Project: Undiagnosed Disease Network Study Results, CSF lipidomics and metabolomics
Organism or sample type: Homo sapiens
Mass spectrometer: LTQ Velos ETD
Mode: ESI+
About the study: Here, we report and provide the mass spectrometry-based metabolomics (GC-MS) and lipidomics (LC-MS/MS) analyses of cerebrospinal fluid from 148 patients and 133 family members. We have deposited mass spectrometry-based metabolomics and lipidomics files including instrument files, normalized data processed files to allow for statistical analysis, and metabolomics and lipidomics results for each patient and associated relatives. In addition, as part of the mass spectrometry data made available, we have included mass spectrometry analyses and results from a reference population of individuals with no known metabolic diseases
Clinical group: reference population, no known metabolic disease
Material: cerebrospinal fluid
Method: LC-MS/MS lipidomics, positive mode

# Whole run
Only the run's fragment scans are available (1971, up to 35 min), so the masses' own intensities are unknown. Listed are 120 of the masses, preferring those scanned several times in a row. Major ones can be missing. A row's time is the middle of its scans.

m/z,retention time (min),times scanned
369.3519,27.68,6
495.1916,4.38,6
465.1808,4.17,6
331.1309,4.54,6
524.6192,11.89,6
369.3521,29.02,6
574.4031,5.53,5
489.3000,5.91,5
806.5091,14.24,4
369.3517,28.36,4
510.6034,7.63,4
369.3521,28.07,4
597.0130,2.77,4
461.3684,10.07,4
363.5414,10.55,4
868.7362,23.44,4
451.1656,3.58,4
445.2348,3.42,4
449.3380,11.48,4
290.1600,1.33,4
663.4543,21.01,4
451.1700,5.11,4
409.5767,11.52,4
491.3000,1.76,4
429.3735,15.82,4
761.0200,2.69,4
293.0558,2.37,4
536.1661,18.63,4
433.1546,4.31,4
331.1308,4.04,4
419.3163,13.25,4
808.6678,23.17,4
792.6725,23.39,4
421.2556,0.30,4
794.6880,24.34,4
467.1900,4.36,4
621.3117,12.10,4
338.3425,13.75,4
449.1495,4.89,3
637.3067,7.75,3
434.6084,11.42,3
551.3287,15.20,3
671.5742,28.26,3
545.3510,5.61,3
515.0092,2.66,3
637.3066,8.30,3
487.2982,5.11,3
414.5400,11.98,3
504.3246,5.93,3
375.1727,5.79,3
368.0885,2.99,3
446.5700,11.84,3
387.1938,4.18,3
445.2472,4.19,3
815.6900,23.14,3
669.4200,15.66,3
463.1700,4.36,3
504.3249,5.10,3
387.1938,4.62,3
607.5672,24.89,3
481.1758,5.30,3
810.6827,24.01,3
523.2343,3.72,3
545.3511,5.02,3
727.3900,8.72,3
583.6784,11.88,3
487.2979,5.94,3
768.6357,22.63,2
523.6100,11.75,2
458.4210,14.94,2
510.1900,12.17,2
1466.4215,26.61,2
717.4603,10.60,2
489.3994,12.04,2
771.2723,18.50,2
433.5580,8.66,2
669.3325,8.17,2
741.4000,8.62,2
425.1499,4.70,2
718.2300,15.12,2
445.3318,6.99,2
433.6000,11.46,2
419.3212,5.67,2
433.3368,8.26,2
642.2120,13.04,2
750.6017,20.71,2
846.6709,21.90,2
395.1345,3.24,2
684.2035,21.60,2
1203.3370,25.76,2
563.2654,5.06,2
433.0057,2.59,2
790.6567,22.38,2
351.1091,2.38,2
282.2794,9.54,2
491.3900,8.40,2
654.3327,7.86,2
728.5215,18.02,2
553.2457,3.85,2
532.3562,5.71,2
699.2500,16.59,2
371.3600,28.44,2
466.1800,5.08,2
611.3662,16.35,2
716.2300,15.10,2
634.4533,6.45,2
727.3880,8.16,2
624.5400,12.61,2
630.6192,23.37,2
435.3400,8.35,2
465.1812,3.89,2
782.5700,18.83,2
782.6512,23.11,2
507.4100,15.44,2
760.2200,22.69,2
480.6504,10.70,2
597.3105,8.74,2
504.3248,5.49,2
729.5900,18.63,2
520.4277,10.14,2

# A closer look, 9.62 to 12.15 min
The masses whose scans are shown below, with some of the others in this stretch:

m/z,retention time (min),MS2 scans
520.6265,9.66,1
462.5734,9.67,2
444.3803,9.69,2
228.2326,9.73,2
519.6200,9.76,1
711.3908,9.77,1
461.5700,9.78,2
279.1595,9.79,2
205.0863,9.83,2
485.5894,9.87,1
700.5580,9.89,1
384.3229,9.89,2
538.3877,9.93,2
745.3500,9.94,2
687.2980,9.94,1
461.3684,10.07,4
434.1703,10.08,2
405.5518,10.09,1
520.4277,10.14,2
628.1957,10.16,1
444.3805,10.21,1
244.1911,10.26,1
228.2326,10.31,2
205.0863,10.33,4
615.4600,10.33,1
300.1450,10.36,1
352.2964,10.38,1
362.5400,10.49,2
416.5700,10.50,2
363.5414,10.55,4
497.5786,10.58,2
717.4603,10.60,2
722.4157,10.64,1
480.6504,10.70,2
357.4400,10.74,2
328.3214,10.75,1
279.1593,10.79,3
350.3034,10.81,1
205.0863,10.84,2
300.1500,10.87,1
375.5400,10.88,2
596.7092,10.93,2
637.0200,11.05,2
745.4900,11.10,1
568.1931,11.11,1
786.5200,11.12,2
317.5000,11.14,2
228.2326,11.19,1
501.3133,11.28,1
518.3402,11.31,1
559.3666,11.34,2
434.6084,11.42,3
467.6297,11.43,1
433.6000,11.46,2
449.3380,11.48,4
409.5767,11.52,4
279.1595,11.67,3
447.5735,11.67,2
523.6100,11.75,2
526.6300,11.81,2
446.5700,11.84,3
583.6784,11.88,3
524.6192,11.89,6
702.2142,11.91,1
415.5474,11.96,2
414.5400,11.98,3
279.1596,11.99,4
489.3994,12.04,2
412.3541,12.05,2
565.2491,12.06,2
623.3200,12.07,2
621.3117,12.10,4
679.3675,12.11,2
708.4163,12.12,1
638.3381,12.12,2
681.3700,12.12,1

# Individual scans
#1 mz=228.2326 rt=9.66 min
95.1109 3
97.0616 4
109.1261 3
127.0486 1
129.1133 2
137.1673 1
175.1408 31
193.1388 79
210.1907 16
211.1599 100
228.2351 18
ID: Ion formula C14H30NO+; adduct and structure open. A better scan would help confirm this. Much of the strong signal is not assigned to this ion.

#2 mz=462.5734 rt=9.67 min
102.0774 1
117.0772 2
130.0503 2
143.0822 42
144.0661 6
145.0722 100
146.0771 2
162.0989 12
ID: Fragments with one fitting formula: 144.0661 C6H10NO3+, 143.0822 C6H11N2O2+. No formula scored well. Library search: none.

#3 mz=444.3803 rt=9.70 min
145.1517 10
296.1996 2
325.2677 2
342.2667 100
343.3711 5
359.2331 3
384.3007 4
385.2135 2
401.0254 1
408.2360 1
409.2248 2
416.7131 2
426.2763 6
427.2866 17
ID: Best ion formula, uncertain: C24H50N3O4+. A better scan would help confirm this.

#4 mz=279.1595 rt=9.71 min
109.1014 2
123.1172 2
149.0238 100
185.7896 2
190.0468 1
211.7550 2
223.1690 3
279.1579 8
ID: [M+H]+ of C16H22O4; a weak lead is Dibutyl phthalate, CCCCOC(=O)c1ccccc1C(=O)OCCCC or something close to it. Estimated probability 0.52.
Fragment ions: 149.0238 C8H5O3+; 279.1579 C16H23O4+ (precursor)

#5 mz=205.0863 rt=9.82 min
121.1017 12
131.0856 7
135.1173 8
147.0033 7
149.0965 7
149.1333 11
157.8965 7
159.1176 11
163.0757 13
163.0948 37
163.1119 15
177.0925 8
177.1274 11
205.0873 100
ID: Best ion formula, uncertain: C12H13O3+.

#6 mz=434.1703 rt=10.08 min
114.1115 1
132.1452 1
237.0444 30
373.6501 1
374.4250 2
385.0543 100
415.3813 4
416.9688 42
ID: Best ion formula, uncertain: C22H26F2N3O2S+. A better scan would help confirm this. Much of the strong signal is not assigned to this ion.

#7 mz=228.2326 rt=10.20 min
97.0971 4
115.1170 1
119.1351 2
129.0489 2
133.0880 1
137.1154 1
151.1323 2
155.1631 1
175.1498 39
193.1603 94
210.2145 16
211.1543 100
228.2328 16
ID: Ion formula C14H30NO+; adduct and structure open. A better scan would help confirm this. Much of the strong signal is not assigned to this ion.

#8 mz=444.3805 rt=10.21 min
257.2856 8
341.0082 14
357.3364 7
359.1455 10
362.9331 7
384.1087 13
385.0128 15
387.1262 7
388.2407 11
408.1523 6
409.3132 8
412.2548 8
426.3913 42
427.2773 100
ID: Reads as siloxane background ion. A better scan would help confirm this. Estimated probability 0.93.

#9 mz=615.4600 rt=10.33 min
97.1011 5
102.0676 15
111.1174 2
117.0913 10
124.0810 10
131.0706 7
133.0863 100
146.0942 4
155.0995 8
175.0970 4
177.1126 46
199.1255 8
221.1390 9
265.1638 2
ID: Fragments with one fitting formula: 133.0863 C6H13O3+, 131.0706 C6H11O3+, 117.0913 C6H13O2+. Often a marker: 133.0863 (polyethylene glycol unit); isomers are possible. No formula scored well. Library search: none.

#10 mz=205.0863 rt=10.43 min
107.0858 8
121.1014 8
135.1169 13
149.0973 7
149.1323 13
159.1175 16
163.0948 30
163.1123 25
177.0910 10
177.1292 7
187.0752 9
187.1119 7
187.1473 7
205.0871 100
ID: Best ion formula, uncertain: C12H13O3+. A better scan would help confirm this.

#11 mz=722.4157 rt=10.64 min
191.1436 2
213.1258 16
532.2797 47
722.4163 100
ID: [M+Na]+ of C42H57N3O6; best candidate, uncertain: Antioxidant TH-1790, Cc1cc(C(C)(C)C)c(O)c(C)c1Cn1c(=O)n(Cc2c(C)cc(C(C)(C)C)c(O)c2C)c(=O)n(Cc2c(C)cc(C(C)(C)C)c(O)c2C)c1=O. Estimated probability 0.57.
Candidates for C42H57N3O6 [M+Na]+, with the chance of each: 57% Antioxidant TH-1790, Cc1cc(C(C)(C)C)c(O)c(C)c1Cn1c(=O)n(Cc2c(C)cc(C(C)(C)C)c(O)c2C)c(=O)n(Cc2c(C)cc(C(C)(C)C)c(O)c2C)c1=O; 4% CCc1cc(Cn2c(=O)n(Cc3cc(CC)c(O)c(C(C)(C)C)c3)c(=O)n(Cc3cc(CC)c(O)c(C(C)(C)C)c3)c2=O)cc(C(C)(C)C)c1O; 4% CC(C)c1cc(Cn2c(=O)n(Cc3cc(C(C)C)c(O)c(C(C)C)c3)c(=O)n(Cc3cc(C(C)C)c(O)c(C(C)C)c3)c2=O)cc(C(C)C)c1O; 35% none of these
Fragment ions: 213.1258 C13H18NaO+; 532.2797 C29H39N3NaO5+; 722.4163 C42H57N3NaO6+ (precursor)

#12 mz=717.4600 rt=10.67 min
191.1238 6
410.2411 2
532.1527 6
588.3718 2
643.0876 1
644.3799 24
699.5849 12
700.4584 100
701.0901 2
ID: Elutes with scan 11, and the two masses fit one molecule, C42H57N3O6, as [M+Na]+ there and [M+NH4]+ here. [M+NH4]+ of C42H57N3O6, probably Antioxidant TH-1790, Cc1cc(C(C)(C)C)c(O)c(C)c1Cn1c(=O)n(Cc2c(C)cc(C(C)(C)C)c(O)c2C)c(=O)n(Cc2c(C)cc(C(C)(C)C)c(O)c2C)c1=O. A better scan would help confirm this. Estimated probability 0.76.
Candidates for C42H57N3O6 [M+NH4]+, with the chance of each: 76% Antioxidant TH-1790, Cc1cc(C(C)(C)C)c(O)c(C)c1Cn1c(=O)n(Cc2c(C)cc(C(C)(C)C)c(O)c2C)c(=O)n(Cc2c(C)cc(C(C)(C)C)c(O)c2C)c1=O; 24% none of these
Fragment ions: 700.4584 C42H60N4O5+•

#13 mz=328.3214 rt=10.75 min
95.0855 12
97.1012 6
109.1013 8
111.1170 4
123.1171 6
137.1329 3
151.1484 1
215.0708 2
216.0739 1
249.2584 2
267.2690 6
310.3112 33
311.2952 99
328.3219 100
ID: [M+H]+ of C20H41NO2; probably NAE 18:0, CCCCCCCCCCCCCCCCCC(=O)NCCO or a near isomer. Estimated probability 0.70.
Fragment ions: 95.0855 C7H11+; 97.1012 C7H13+; 109.1013 C8H13+; 123.1171 C9H15+; 267.2690 C18H35O+ loss of C2H7NO; 310.3112 C20H40NO+ loss of H2O; 311.2952 C20H39O2+ loss of NH3; 328.3219 C20H42NO2+ (precursor)

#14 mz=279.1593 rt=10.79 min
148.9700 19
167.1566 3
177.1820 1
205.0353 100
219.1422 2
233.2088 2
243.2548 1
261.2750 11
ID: Ion formula C16H23O4+; adduct and structure open. A better scan would help confirm this. Much of the strong signal is not assigned to this ion.

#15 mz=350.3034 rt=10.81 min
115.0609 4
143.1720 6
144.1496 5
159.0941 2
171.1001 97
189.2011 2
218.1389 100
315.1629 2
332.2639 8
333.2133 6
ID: Elutes with scan 13, and the two masses fit one molecule, C20H41NO2, as [M+H]+ there and [M+Na]+ here. That would make the ion C20H41NNaO2+.

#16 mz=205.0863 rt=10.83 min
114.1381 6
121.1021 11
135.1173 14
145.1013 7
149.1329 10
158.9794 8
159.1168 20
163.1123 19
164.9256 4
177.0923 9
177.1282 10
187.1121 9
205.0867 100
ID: Best ion formula, uncertain: C12H13O3+. A better scan would help confirm this.

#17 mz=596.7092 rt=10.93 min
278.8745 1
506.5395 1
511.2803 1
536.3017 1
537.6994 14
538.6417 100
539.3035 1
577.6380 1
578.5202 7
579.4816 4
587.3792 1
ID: Reads as inorganic or metal-containing ion. Estimated probability 0.65.

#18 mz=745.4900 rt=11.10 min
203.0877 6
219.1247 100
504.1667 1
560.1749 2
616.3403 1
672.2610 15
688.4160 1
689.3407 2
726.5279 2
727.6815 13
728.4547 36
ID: Best ion formula, uncertain: C44H65N4O6+. This ion alone may not settle the call. Estimated probability 0.65.
Fragment ions: 219.1247 C11H15N4O+

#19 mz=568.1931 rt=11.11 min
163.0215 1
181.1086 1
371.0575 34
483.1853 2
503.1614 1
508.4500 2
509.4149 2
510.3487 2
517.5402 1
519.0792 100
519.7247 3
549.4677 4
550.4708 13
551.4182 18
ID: Reads as siloxane background ion. A better scan would help confirm this. Estimated probability 0.93.

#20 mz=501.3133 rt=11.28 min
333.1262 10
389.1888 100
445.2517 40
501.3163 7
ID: C30H46O4P+; most likely C30H45O4P as [M+H]+. No structure assigned. Estimated probability 0.78.
Candidates for C30H45O4P [M+H]+, with the chance of each: 22% CC1c2cc(C(C)(C)C)cc(C(C)(C)C)c2OP(=O)(O)Oc2c1cc(C(C)(C)C)cc2C(C)(C)C; 6% Cc1c(C(C)(C)C)cc(C(C)(C)C)c2c1-c1c(C)c(C(C)(C)C)cc(C(C)(C)C)c1OP(=O)(O)O2; 4% CC(C)(C)c1cc2c(c(C(C)(C)C)c1)OP(=O)(O)Oc1c(cc(C(C)(C)C)cc1C(C)(C)C)CC2; 68% none of these
Fragment ions: 333.1262 C18H22O4P+; 389.1888 C22H30O4P+; 445.2517 C26H38O4P+ loss of C4H8; 501.3163 C30H46O4P+ (precursor)

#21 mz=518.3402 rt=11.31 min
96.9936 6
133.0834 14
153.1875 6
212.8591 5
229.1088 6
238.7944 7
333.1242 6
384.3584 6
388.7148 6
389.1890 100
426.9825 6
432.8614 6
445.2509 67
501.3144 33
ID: Elutes with scan 20, and together they fit one molecule, C30H45O4P, as [M+H]+ there and [M+NH4]+ here. That would make the ion C30H49NO4P+.
Fragment ions: 389.1890 C22H30O4P+; 445.2509 C26H38O4P+ loss of C4H11N; 501.3144 C30H46O4P+ loss of NH3

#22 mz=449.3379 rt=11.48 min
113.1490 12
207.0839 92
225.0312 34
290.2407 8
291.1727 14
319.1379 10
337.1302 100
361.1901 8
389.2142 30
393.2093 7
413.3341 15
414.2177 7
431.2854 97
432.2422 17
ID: Best ion formula, uncertain: C26H45N2O4+. A better scan would help confirm this. Much of the strong signal is not assigned to this ion.

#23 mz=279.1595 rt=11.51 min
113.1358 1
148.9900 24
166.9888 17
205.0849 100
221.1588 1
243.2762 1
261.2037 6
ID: Ion formula C16H23O4+; adduct and structure open. A better scan would help confirm this.

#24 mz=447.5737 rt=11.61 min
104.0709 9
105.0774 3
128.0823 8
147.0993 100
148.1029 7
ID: Fragments with one fitting formula: 128.0823 C5H10N3O+, 104.0709 C4H10NO2+. No formula scored well. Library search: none.

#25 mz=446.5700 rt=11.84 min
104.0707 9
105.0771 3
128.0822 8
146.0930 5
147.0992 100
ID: Reads as siloxane background ion. A better scan would help confirm this. Estimated probability 0.93.

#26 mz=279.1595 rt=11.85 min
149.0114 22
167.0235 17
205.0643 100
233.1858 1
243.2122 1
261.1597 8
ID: Ion formula C16H23O4+; adduct and structure open. A better scan would help confirm this. Much of the strong signal is not assigned to this ion.

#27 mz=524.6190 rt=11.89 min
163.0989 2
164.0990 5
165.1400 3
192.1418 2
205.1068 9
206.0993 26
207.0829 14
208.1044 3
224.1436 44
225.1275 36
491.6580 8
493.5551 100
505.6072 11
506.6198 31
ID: Reads as inorganic or metal-containing ion. A better scan would help confirm this. Estimated probability 0.78.

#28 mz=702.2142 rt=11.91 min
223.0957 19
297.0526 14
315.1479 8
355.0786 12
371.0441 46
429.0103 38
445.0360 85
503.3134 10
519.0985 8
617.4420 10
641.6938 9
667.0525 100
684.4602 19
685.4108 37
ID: Reads as siloxane background ion. A better scan would help confirm this. Estimated probability 0.93.

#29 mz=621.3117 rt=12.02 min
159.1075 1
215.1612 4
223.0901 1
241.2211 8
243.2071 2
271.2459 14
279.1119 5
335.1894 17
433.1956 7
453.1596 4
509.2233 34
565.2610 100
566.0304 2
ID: Ion formula C33H51O7P2+; adduct and structure open. A better scan would help confirm this.

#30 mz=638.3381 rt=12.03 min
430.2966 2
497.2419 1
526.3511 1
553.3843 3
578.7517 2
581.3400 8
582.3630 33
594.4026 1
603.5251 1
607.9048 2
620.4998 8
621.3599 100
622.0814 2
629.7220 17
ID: Ion formula C33H54NO7P2+; adduct and structure open. This ion alone may not settle the call. Much of the strong signal is not assigned to this ion.

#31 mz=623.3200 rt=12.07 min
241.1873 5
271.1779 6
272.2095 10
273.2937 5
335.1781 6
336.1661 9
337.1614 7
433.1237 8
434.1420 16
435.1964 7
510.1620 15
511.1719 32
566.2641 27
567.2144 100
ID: Best ion formula, uncertain: C33H51O7P2+. What was isolated is the M+2 isotope of that ion.

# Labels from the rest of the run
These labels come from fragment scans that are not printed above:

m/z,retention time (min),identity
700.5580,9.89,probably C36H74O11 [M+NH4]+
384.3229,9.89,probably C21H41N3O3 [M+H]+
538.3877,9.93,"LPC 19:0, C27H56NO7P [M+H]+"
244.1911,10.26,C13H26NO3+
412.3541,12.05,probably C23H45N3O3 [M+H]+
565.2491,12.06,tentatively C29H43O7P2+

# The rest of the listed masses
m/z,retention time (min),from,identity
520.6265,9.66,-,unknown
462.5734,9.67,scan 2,unknown
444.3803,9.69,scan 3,tentatively C24H50N3O4+
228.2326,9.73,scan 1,probably C14H30NO+ (the spectrum may be mixed)
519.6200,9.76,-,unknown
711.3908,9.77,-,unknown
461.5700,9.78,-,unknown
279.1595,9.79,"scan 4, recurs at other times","tentatively Dibutyl phthalate or an isomer, C16H22O4 [M+H]+, usually a lab contaminant (perhaps background, or a peak's tail)"
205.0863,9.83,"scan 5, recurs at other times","tentatively C12H13O3+ (perhaps background, or a peak's tail)"
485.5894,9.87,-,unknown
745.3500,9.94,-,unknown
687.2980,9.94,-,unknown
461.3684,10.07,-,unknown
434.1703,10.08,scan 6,tentatively C22H26F2N3O2S+ (the spectrum may be mixed)
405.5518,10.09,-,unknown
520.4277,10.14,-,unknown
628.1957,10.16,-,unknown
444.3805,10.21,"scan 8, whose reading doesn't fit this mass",unknown
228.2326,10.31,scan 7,probably C14H30NO+ (the spectrum may be mixed)
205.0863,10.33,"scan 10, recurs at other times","tentatively C12H13O3+ (perhaps background, or a peak's tail)"
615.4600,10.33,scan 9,unknown
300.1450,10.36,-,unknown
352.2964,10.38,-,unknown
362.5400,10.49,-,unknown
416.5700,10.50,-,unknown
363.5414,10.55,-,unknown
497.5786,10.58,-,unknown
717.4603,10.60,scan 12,"likely Antioxidant TH-1790, C42H57N3O6 [M+NH4]+, usually a lab contaminant"
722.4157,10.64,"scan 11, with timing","probably [M+Na]+ of the molecule that gives 717.4603 (likely Antioxidant TH-1790), usually a lab contaminant"
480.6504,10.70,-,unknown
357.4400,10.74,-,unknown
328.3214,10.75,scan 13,"likely NAE 18:0 or an isomer, C20H41NO2 [M+H]+"
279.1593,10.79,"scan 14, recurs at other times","probably C16H23O4+ (the spectrum may be mixed) (perhaps background, or a peak's tail)"
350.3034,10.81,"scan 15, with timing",probably [M+Na]+ of the molecule that gives 328.3214 (likely NAE 18:0 or an isomer)
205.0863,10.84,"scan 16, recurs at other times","tentatively C12H13O3+ (perhaps background, or a peak's tail)"
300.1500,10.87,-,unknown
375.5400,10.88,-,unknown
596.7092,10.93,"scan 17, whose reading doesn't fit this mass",unknown
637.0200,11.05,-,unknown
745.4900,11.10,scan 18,tentatively C44H65N4O6+
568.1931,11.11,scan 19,probably a siloxane background ion
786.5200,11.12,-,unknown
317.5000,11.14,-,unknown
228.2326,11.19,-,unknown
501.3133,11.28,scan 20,probably C30H45O4P [M+H]+
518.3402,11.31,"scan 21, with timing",probably [M+NH4]+ of the molecule that gives 501.3133 (C30H45O4P)
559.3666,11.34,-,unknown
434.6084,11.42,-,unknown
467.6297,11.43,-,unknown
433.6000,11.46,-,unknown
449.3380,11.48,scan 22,tentatively C26H45N2O4+ (the spectrum may be mixed)
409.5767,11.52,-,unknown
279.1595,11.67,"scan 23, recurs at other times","probably C16H23O4+ (perhaps background, or a peak's tail)"
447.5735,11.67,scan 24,unknown
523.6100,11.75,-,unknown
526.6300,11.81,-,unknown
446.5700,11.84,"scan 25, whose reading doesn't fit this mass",unknown
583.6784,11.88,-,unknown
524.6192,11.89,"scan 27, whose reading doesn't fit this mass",unknown
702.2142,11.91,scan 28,probably a siloxane background ion
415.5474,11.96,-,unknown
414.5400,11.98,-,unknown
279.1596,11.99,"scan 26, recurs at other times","probably C16H23O4+ (the spectrum may be mixed) (perhaps background, or a peak's tail)"
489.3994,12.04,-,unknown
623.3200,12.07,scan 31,perhaps an isotope peak of C33H51O7P2+
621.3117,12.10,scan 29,probably C33H51O7P2+
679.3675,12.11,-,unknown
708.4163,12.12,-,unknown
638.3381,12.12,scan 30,probably C33H54NO7P2+ (the spectrum may be mixed)
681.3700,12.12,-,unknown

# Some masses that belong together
- At 10.60 min, 2 masses probably come from one molecule, likely Antioxidant TH-1790 (C42H57N3O6), usually a lab contaminant: 717.4603 [M+NH4]+ and 722.4157 [M+Na]+.
- At 10.75 min, 2 masses probably come from one molecule, likely NAE 18:0 or an isomer (C20H41NO2): 328.3214 [M+H]+ and 350.3034 [M+Na]+.
- At 11.28 min, 2 masses probably come from one molecule, C30H45O4P: 501.3133 [M+H]+ and 518.3402 [M+NH4]+.